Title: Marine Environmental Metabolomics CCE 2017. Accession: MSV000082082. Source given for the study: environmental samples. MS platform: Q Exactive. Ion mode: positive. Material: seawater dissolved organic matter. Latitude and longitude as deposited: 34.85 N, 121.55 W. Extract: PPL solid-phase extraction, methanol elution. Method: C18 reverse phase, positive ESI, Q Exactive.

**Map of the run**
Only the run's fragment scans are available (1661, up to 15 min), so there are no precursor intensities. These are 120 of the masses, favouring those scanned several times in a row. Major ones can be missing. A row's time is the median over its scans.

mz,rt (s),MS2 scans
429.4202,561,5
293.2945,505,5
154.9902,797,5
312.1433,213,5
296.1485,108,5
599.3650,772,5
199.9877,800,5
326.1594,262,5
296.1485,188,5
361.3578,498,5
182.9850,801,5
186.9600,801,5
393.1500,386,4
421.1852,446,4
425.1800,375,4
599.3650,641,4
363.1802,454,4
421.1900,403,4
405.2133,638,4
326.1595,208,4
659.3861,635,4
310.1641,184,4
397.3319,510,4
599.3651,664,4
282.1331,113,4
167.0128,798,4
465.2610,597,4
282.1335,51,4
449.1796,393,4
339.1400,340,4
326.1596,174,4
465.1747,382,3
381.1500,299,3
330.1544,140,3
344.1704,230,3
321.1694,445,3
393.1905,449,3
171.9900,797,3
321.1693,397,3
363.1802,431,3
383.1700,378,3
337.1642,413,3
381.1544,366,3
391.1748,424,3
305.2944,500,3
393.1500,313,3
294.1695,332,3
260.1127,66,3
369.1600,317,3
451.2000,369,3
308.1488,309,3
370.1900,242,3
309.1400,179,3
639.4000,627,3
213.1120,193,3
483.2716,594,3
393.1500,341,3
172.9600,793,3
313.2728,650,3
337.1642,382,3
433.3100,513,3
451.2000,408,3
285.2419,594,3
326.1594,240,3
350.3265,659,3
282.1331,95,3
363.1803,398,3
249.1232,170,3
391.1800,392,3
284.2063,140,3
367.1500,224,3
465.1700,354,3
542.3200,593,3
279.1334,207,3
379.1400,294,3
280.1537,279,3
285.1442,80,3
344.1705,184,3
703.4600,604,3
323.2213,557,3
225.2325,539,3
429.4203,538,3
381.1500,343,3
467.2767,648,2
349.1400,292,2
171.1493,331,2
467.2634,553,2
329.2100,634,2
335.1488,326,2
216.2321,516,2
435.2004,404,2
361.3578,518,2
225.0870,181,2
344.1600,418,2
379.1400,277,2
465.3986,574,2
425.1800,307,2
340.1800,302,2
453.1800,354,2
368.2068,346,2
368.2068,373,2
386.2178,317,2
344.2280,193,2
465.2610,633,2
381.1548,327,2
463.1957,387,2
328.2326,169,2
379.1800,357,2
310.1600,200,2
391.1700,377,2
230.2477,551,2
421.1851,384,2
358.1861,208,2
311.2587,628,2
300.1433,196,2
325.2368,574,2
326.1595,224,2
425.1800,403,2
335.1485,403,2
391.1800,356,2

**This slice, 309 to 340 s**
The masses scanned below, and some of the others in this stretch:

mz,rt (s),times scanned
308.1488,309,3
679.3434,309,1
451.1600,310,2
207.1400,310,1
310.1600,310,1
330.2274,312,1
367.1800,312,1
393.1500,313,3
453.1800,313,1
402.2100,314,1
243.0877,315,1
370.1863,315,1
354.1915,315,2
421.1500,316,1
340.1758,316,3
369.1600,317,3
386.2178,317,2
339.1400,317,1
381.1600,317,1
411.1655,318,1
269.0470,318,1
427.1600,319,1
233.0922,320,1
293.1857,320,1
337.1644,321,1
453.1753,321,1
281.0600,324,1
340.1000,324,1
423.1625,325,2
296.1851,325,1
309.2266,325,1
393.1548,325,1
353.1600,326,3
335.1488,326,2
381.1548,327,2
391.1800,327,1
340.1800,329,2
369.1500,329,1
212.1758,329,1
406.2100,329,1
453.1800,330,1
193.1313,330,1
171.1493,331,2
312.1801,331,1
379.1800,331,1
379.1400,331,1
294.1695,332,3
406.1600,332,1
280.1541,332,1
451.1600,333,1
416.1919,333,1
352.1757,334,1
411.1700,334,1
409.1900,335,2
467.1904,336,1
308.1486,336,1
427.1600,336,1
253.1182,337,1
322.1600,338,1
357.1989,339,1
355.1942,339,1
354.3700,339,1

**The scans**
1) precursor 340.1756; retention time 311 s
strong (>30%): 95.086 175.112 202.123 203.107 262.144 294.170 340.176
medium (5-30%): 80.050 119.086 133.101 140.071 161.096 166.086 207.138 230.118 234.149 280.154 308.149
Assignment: The ion is C17H26NO6+. (p = 1.00). Class: Carboxylic acids and derivatives.
Peak formulas, by exact mass:
80.050 = C5H6N+
95.086 = C7H11+
119.086 = C9H11+
133.101 = C10H13+
140.071 = C7H10NO2+
161.096 = C11H13O+ loss of C6H13NO5
166.086 = C9H12NO2+ loss of C8H14O4
175.112 = C12H15O+ loss of C5H11NO5
202.123 = C13H16NO+ loss of C4H10O5
203.107 = C13H15O2+ loss of C4H11NO4
207.138 = C13H19O2+ loss of C4H7NO4
230.118 = C14H16NO2+
234.149 = C14H20NO2+ loss of C3H6O4
262.144 = C15H20NO3+ loss of C2H6O3
280.154 = C15H22NO4+ loss of C2H4O2
294.170 = C16H24NO4+ loss of CH2O2
308.149 = C16H22NO5+ loss of CH4O
340.176 = C17H26NO6+ (precursor)

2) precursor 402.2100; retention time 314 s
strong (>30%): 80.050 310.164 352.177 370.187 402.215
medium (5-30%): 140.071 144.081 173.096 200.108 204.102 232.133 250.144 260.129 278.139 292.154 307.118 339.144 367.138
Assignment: Small ions: 144.081 C10H10N+, 140.071 C7H10NO2+, 80.050 C5H6N+.

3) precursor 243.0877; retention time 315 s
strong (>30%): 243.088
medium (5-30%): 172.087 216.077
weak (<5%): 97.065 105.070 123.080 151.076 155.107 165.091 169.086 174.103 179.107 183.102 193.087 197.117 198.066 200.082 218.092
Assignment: Likely lumichrome, Cc1cc2nc3[nH]c(=O)[nH]c(=O)c3nc2cc1C or a close isomer (C12H10N4O2, [M+H]+). (p = 0.89). Class: Pteridines and derivatives.
Peak formulas, by exact mass:
105.070 = C8H9+ loss of C4H2N4O2
172.087 = C10H10N3+ loss of C2HNO2
198.066 = C11H8N3O+ loss of CH3NO
200.082 = C11H10N3O+ loss of HNCO
216.077 = C11H10N3O2+ loss of HCN
243.088 = C12H11N4O2+ (precursor)

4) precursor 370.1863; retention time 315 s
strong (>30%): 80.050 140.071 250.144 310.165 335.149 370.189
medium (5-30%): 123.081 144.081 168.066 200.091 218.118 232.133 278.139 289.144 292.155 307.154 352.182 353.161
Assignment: Precursor loses NH3 to 353.161, H2O + NH3 to 335.149, C2H4O2 to 310.165. Formula candidates: C18H28NO7+ 0.87. If C18H28NO7+: peaks explained: 353.161 C18H25O7+, 335.149 C18H23O6+, 310.165 C16H24NO5+, 307.154 C17H23O5+, 292.155 C16H22NO4+, 289.144 C17H21O4+, 278.139 C15H20NO4+, 250.144 C14H20NO3+, 232.133 C14H18NO2+, 218.118 C13H16NO2+, 200.091 C9H14NO4+, 168.066 C8H10NO3+, 123.081 C8H11O+.

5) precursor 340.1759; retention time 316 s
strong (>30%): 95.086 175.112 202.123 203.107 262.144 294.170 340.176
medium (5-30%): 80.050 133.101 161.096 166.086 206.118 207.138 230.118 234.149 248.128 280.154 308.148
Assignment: Ion C17H26NO6+, likely [M+H]+ of C17H25NO6; structure open. (p = 0.96). Class: Carboxylic acids and derivatives.
Peak formulas, by exact mass:
80.050 = C5H6N+
95.086 = C7H11+
133.101 = C10H13+
161.096 = C11H13O+ loss of C6H13NO5
166.086 = C9H12NO2+ loss of C8H14O4
175.112 = C12H15O+ loss of C5H11NO5
202.123 = C13H16NO+ loss of C4H10O5
203.107 = C13H15O2+ loss of C4H11NO4
206.118 = C12H16NO2+ loss of C5H10O4
207.138 = C13H19O2+ loss of C4H7NO4
230.118 = C14H16NO2+
234.149 = C14H20NO2+ loss of C3H6O4
248.128 = C14H18NO3+ loss of C3H8O3
262.144 = C15H20NO3+ loss of C2H6O3
280.154 = C15H22NO4+ loss of C2H4O2
294.170 = C16H24NO4+ loss of CH2O2
308.148 = C16H22NO5+ loss of CH4O
340.176 = C17H26NO6+ (precursor)

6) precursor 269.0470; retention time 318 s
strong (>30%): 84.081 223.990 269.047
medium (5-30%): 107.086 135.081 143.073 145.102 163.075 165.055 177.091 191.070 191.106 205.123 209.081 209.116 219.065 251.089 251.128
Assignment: Precursor loses C2H7N to 223.990. Small ions: 135.081 C9H11O+, 107.086 C8H11+.

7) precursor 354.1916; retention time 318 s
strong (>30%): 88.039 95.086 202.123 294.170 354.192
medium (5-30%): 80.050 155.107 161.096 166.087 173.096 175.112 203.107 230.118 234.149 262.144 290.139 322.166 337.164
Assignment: The ion is C18H28NO6+. (p = 0.99).
Peak formulas, by exact mass:
80.050 = C5H6N+
88.039 = C3H6NO2+
95.086 = C7H11+
155.107 = C9H15O2+ loss of C9H13NO4
161.096 = C11H13O+ loss of C7H15NO5
166.087 = C9H12NO2+ loss of C9H16O4
173.096 = C12H13O+ loss of C6H15NO5
175.112 = C12H15O+ loss of C6H13NO5
202.123 = C13H16NO+ loss of C5H12O5
203.107 = C13H15O2+ loss of C5H13NO4
234.149 = C14H20NO2+ loss of C4H8O4
262.144 = C15H20NO3+ loss of C3H8O3
290.139 = C16H20NO4+
294.170 = C16H24NO4+ loss of C2H4O2
322.166 = C17H24NO5+ loss of CH4O
337.164 = C18H25O6+ loss of NH3
354.192 = C18H28NO6+ (precursor)

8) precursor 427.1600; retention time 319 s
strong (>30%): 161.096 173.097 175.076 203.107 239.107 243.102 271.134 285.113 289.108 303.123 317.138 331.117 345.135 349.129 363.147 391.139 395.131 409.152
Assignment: The ion is C20H27O10+. (p = 0.90).
Peak formulas, by exact mass:
161.096 = C11H13O+
173.097 = C12H13O+
175.076 = C11H11O2+
203.107 = C13H15O2+
243.102 = C15H15O3+ loss of C5H12O7
285.113 = C17H17O4+
289.108 = C16H17O5+ loss of C4H10O5
303.123 = C17H19O5+ loss of C3H8O5
317.138 = C18H21O5+ loss of C2H6O5
331.117 = C18H19O6+
349.129 = C18H21O7+ loss of C2H6O3
391.139 = C20H23O8+ loss of 2 H2O

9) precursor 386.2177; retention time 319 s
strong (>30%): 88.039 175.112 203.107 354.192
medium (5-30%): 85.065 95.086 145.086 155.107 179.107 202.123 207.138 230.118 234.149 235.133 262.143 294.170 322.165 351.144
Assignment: Ion C19H32NO7+, likely [M+H]+ of C19H31NO7; structure open. (p = 0.81).
Peak formulas, by exact mass:
85.065 = C5H9O+
88.039 = C3H6NO2+
95.086 = C7H11+
155.107 = C9H15O2+
175.112 = C12H15O+
179.107 = C11H15O2+
202.123 = C13H16NO+
203.107 = C13H15O2+
207.138 = C13H19O2+ loss of C6H13NO5
234.149 = C14H20NO2+ loss of C5H12O5
235.133 = C14H19O3+ loss of C5H13NO4
294.170 = C16H24NO4+ loss of C3H8O3
322.165 = C17H24NO5+
354.192 = C18H28NO6+ loss of CH4O

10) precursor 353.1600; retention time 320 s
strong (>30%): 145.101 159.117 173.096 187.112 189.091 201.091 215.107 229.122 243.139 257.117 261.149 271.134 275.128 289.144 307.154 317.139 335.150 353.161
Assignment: Ion C18H25O7+, likely [M+H]+ of C18H24O7; structure open. (p = 0.93).
Peak formulas, by exact mass:
159.117 = C12H15+ loss of C6H10O7
173.096 = C12H13O+ loss of C6H12O6
187.112 = C13H15O+ loss of C5H10O6
189.091 = C12H13O2+ loss of C6H12O5
201.091 = C13H13O2+ loss of C5H12O5
215.107 = C14H15O2+ loss of C4H10O5
229.122 = C15H17O2+ loss of C3H8O5
243.139 = C16H19O2+ loss of C2H6O5
257.117 = C16H17O3+
261.149 = C16H21O3+ loss of C2H4O4
271.134 = C17H19O3+
275.128 = C16H19O4+ loss of C2H6O3
289.144 = C17H21O4+ loss of CH2O2 + H2O
307.154 = C17H23O5+ loss of CH2O2
317.139 = C18H21O5+ loss of 2 H2O
335.150 = C18H23O6+ loss of H2O
353.161 = C18H25O7+ (precursor)

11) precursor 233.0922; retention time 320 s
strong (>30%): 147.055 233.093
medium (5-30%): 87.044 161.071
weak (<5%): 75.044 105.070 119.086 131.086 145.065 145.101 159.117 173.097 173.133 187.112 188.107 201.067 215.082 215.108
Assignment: Ion C12H13N2O3+, likely [M+H]+ of C12H12N2O3; structure open. (p = 0.97).
Ranked candidates for C12H12N2O3 [M+H]+:
methyl 3-(4-oxoquinazolin-3-yl)propanoate, COC(=O)CCn1cnc2ccccc2c1=O (23%)
other (77%)
Peak formulas, by exact mass:
87.044 = C4H7O2+ loss of C8H6N2O
147.055 = C8H7N2O+ loss of C4H6O2
161.071 = C9H9N2O+ loss of C3H4O2
233.093 = C12H13N2O3+ (precursor)

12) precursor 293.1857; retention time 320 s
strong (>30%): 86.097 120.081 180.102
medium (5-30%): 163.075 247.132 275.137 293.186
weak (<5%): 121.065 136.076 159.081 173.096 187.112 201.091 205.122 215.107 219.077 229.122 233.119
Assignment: Tentatively COC(=O)C(Cc1ccccc1)NC(=O)C(N)CC(C)C or a related isomer (C16H24N2O3, [M+H]+). (p = 0.52). Class: Carboxylic acids and derivatives.
Ranked candidates for C16H24N2O3 [M+H]+:
COC(=O)C(Cc1ccccc1)NC(=O)C(N)CC(C)C (39%)
other (61%)
Peak formulas, by exact mass:
86.097 = C5H12N+
120.081 = C8H10N+ loss of C8H15NO3
163.075 = C10H11O2+ loss of C6H14N2O
173.096 = C12H13O+ loss of C4H12N2O2
180.102 = C10H14NO2+ loss of C6H11NO
187.112 = C13H15O+ loss of C3H10N2O2
229.122 = C15H17O2+
293.186 = C16H25N2O3+ (precursor)

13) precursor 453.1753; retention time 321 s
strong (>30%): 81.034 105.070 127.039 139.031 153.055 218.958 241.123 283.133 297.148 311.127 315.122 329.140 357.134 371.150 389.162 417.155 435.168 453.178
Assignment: Best ion formula, uncertain: C22H29O10+. (p = 0.83).
Peak formulas, by exact mass:
81.034 = C5H5O+
105.070 = C8H9+
127.039 = C6H7O3+
153.055 = C8H9O3+
241.123 = C16H17O2+
283.133 = C18H19O3+ loss of C4H10O7
297.148 = C19H21O3+ loss of C3H8O7
311.127 = C19H19O4+
315.122 = C18H19O5+ loss of C4H10O5
357.134 = C20H21O6+
371.150 = C21H23O6+
417.155 = C22H25O8+ loss of 2 H2O
453.178 = C22H29O10+ (precursor)

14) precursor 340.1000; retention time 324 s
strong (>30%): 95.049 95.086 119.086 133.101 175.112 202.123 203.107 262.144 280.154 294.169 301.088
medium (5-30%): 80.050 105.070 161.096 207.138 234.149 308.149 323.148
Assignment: Small ions: 133.101 C10H13+, 119.086 C9H11+, 105.070 C8H9+, 95.086 C7H11+, 95.049 C6H7O+, 80.050 C5H6N+.

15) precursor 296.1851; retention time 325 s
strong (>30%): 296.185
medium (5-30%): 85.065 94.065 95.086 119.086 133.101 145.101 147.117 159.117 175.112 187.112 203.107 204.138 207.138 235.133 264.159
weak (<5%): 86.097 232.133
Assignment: Best ion formula, uncertain: C16H26NO4+. This spectrum alone may not be enough to confirm it. (p = 0.56).
Peak formulas, by exact mass:
85.065 = C5H9O+
95.086 = C7H11+
119.086 = C9H11+ loss of C7H15NO4
133.101 = C10H13+ loss of C6H13NO4
147.117 = C11H15+ loss of C5H11NO4
159.117 = C12H15+ loss of C4H11NO4
175.112 = C12H15O+ loss of C4H11NO3
187.112 = C13H15O+
203.107 = C13H15O2+
204.138 = C13H18NO+ loss of C3H8O3
207.138 = C13H19O2+ loss of C3H7NO2
232.133 = C14H18NO2+
235.133 = C14H19O3+ loss of C2H7NO
264.159 = C15H22NO3+ loss of CH4O
296.185 = C16H26NO4+ (precursor)

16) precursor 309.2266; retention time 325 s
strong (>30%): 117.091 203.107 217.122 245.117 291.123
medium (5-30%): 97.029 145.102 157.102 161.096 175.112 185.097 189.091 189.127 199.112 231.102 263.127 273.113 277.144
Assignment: Ion C15H33O6+, likely [M+H]+ of C15H32O6; structure open. Some main peaks are unassigned, so the spectrum may be mixed.

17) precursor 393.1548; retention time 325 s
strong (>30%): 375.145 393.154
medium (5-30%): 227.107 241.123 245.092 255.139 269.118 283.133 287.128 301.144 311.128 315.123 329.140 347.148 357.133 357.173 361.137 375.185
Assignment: Ion C20H25O8+, likely [M+H]+ of C20H24O8; structure open. (p = 0.88).
Peak formulas, by exact mass:
227.107 = C15H15O2+ loss of C5H10O6
241.123 = C16H17O2+ loss of C4H8O6
255.139 = C17H19O2+ loss of C3H6O6
269.118 = C17H17O3+ loss of C3H8O5
283.133 = C18H19O3+ loss of C2H6O5
287.128 = C17H19O4+ loss of C3H6O4
301.144 = C18H21O4+ loss of C2H4O4
311.128 = C19H19O4+
315.123 = C18H19O5+ loss of C2H6O3
329.140 = C19H21O5+ loss of CH2O2 + H2O
347.148 = C19H23O6+ loss of CH2O2
357.133 = C20H21O6+ loss of 2 H2O
375.145 = C20H23O7+ loss of H2O
393.154 = C20H25O8+ (precursor)

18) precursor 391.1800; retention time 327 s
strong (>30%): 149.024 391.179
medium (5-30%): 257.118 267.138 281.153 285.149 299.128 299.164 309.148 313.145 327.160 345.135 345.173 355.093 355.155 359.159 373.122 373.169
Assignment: Precursor loses H2O to 373.169.

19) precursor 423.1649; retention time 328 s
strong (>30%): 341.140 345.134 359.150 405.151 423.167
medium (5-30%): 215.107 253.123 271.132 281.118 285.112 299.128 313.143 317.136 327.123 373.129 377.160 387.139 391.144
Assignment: Ion C21H27O9+, likely [M+H]+ of C21H26O9; structure open. (p = 0.87).
Peak formulas, by exact mass:
215.107 = C14H15O2+
253.123 = C17H17O2+ loss of C4H10O7
271.132 = C17H19O3+ loss of C4H8O6
281.118 = C18H17O3+
285.112 = C17H17O4+ loss of C4H10O5
299.128 = C18H19O4+ loss of C3H8O5
313.143 = C19H21O4+ loss of C2H6O5
327.123 = C19H19O5+
341.140 = C20H21O5+
345.134 = C19H21O6+ loss of C2H6O3
359.150 = C20H23O6+ loss of CH2O2 + H2O
373.129 = C20H21O7+
377.160 = C20H25O7+ loss of CH2O2
423.167 = C21H27O9+ (precursor)

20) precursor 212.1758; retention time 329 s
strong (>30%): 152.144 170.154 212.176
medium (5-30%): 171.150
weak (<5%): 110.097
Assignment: Ion C11H22N3O+, likely [M+H]+ of C11H21N3O; structure open. (p = 0.82).
Peak formulas, by exact mass:
152.144 = C10H18N+ loss of CH4N2O
170.154 = C10H20NO+ loss of CH2N2
171.150 = C9H19N2O+ loss of C2H3N
212.176 = C11H22N3O+ (precursor)

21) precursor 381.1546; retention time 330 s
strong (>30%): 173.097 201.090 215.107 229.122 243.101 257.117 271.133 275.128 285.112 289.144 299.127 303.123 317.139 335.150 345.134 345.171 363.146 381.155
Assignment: Ion C19H25O8+, likely [M+H]+ of C19H24O8; structure open. (p = 0.92).
Peak formulas, by exact mass:
173.097 = C12H13O+
201.090 = C13H13O2+ loss of C6H12O6
215.107 = C14H15O2+ loss of C5H10O6
229.122 = C15H17O2+ loss of C4H8O6
243.101 = C15H15O3+ loss of C4H10O5
257.117 = C16H17O3+ loss of C3H8O5
271.133 = C17H19O3+ loss of C2H6O5
275.128 = C16H19O4+ loss of C3H6O4
285.112 = C17H17O4+
289.144 = C17H21O4+ loss of C2H4O4
299.127 = C18H19O4+
303.123 = C17H19O5+ loss of C2H6O3
317.139 = C18H21O5+ loss of CH2O2 + H2O
335.150 = C18H23O6+ loss of CH2O2
345.134 = C19H21O6+ loss of 2 H2O
381.155 = C19H25O8+ (precursor)

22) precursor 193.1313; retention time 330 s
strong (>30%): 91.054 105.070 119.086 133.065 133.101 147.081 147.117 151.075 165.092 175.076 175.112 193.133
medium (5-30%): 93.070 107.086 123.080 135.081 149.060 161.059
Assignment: Unknown.

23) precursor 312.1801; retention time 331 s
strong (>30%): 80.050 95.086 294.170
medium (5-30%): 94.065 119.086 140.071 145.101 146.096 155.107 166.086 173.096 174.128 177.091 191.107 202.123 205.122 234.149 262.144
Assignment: Best ion formula, uncertain: C16H26NO5+. This ion alone may not settle the call. (p = 0.89).
Peak formulas, by exact mass:
80.050 = C5H6N+
94.065 = C6H8N+
95.086 = C7H11+
119.086 = C9H11+ loss of C7H15NO5
140.071 = C7H10NO2+ loss of C9H16O3
146.096 = C10H12N+ loss of C6H14O5
155.107 = C9H15O2+ loss of C7H11NO3
166.086 = C9H12NO2+ loss of C7H14O3
174.128 = C12H16N+ loss of C4H10O5
177.091 = C11H13O2+ loss of C5H13NO3
191.107 = C12H15O2+ loss of C4H11NO3
202.123 = C13H16NO+
205.122 = C13H17O2+ loss of C3H9NO3
234.149 = C14H20NO2+ loss of C2H6O3
262.144 = C15H20NO3+
294.170 = C16H24NO4+ loss of H2O

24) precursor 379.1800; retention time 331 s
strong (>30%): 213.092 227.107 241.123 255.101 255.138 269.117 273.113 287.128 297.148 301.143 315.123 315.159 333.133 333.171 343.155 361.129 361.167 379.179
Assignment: Probably not a sample metabolite as such: calcium adduct ion, CaC16H34NO4Cl+. (p = 0.53)

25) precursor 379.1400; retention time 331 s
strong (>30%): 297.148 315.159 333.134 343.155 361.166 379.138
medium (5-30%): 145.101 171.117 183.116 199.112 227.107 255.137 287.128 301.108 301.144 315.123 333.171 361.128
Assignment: Best ion formula, uncertain: C19H23O8+. (p = 0.81).
Peak formulas, by exact mass:
171.117 = C13H15+
183.116 = C14H15+ loss of C5H8O8
199.112 = C14H15O+ loss of C5H8O7
227.107 = C15H15O2+ loss of C4H8O6
255.137 = C17H19O2+ loss of C2H4O6
287.128 = C17H19O4+ loss of C2H4O4
301.108 = C17H17O5+ loss of C2H6O3
301.144 = C18H21O4+ loss of CH2O4
315.123 = C18H19O5+ loss of CH2O2 + H2O
333.134 = C18H21O6+ loss of CH2O2
361.128 = C19H21O7+ loss of H2O
379.138 = C19H23O8+ (precursor)

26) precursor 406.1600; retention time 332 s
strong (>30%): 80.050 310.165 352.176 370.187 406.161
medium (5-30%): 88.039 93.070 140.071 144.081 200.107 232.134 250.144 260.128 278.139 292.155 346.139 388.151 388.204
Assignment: Precursor loses H2O to 388.151, C2H4O2 to 346.139. Small ions: 144.081 C10H10N+, 140.071 C7H10NO2+, 93.070 C7H9+, 88.039 C3H6NO2+, 80.050 C5H6N+.

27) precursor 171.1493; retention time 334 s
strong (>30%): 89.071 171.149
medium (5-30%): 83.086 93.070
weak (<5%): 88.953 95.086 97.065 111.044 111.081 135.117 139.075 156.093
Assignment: Ion C9H19N2O+, likely [M+H]+ of C9H18N2O; structure open. (p = 0.88).
Ranked candidates for C9H18N2O [M+H]+:
3-Cyclohexyl-1,1-dimethylurea, CN(C)C(=O)NC1CCCCC1 (24%)
1-Cyclohexyl-3-ethylurea, CCNC(=O)NC1CCCCC1 (5%)
other (71%)
Peak formulas, by exact mass:
83.086 = C6H11+ loss of C3H8N2O
89.071 = C3H9N2O+ loss of C6H10
93.070 = C7H9+
97.065 = C6H9O+ loss of C3H10N2
111.081 = C7H11O+ loss of C2H8N2
171.149 = C9H19N2O+ (precursor)

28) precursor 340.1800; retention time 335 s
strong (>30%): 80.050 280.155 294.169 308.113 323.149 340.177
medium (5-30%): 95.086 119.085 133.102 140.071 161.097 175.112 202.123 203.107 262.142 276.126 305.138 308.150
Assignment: Probably not a sample metabolite as such: calcium adduct ion, CaC17H29N2ONa+. (p = 0.53)

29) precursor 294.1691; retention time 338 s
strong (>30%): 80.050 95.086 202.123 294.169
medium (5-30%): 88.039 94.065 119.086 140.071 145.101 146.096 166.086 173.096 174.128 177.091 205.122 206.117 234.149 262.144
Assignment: The ion is C16H24NO4+. (p = 0.99).
Peak formulas, by exact mass:
80.050 = C5H6N+
88.039 = C3H6NO2+
94.065 = C6H8N+
95.086 = C7H11+ loss of C9H13NO4
119.086 = C9H11+ loss of C7H13NO4
140.071 = C7H10NO2+ loss of C9H14O2
146.096 = C10H12N+ loss of C6H12O4
166.086 = C9H12NO2+ loss of C7H12O2
173.096 = C12H13O+ loss of C4H11NO3
174.128 = C12H16N+ loss of C4H8O4
177.091 = C11H13O2+ loss of C5H11NO2
202.123 = C13H16NO+ loss of C3H8O3
205.122 = C13H17O2+ loss of C3H7NO2
206.117 = C12H16NO2+ loss of C4H8O2
234.149 = C14H20NO2+ loss of C2H4O2
262.144 = C15H20NO3+ loss of CH4O
294.169 = C16H24NO4+ (precursor)

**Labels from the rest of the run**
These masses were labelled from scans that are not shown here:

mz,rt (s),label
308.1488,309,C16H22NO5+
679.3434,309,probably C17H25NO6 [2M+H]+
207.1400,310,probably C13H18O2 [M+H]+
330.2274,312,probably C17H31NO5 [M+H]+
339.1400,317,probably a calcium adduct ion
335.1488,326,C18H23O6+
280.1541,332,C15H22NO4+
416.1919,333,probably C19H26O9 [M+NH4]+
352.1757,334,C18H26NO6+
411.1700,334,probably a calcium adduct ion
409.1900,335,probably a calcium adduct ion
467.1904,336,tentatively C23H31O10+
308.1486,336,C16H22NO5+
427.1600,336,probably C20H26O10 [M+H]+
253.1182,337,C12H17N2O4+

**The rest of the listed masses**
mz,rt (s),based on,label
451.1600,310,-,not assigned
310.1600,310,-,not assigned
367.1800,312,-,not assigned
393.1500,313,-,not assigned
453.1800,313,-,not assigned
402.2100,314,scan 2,not assigned
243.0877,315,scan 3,"likely lumichrome or an isomer, C12H10N4O2 [M+H]+"
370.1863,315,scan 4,not assigned
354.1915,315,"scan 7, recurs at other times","C18H28NO6+ (perhaps background, or a peak's tail)"
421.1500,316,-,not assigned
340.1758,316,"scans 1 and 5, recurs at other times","probably C17H25NO6 [M+H]+ (perhaps background, or a peak's tail)"
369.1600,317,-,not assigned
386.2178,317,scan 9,probably C19H31NO7 [M+H]+
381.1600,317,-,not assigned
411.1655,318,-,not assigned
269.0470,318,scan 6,not assigned
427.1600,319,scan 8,C20H27O10+
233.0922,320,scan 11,probably C12H12N2O3 [M+H]+
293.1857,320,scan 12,"tentatively COC(=O)C(Cc1ccccc1)NC(=O)C(N)CC(C)C or an isomer, C16H24N2O3 [M+H]+"
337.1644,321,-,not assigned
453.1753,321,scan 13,tentatively C22H29O10+
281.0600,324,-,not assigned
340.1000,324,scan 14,not assigned
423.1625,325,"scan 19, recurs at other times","probably C21H26O9 [M+H]+ (perhaps background, or a peak's tail)"
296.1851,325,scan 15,tentatively C16H26NO4+
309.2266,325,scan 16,probably C15H32O6 [M+H]+ (the spectrum may be mixed)
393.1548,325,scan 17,probably C20H24O8 [M+H]+
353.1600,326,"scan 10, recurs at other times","probably C18H24O7 [M+H]+ (perhaps background, or a peak's tail)"
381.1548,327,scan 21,probably C19H24O8 [M+H]+
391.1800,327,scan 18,not assigned
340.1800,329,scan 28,probably a calcium adduct ion
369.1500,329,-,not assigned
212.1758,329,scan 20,probably C11H21N3O [M+H]+
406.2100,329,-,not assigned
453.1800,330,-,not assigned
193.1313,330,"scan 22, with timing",probably [M+Na]+ of the molecule that gives 171.1493 (C9H18N2O)
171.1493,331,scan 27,probably C9H18N2O [M+H]+
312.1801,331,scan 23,tentatively C16H26NO5+
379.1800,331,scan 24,probably a calcium adduct ion
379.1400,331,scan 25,tentatively C19H23O8+
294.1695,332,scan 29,C16H24NO4+
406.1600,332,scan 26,not assigned
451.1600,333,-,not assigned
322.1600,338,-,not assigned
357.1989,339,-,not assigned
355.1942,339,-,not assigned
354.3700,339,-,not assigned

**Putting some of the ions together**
- At 331 s, 2 masses probably come from one molecule, C9H18N2O: 171.1493 [M+H]+ and 193.1313 [M+Na]+.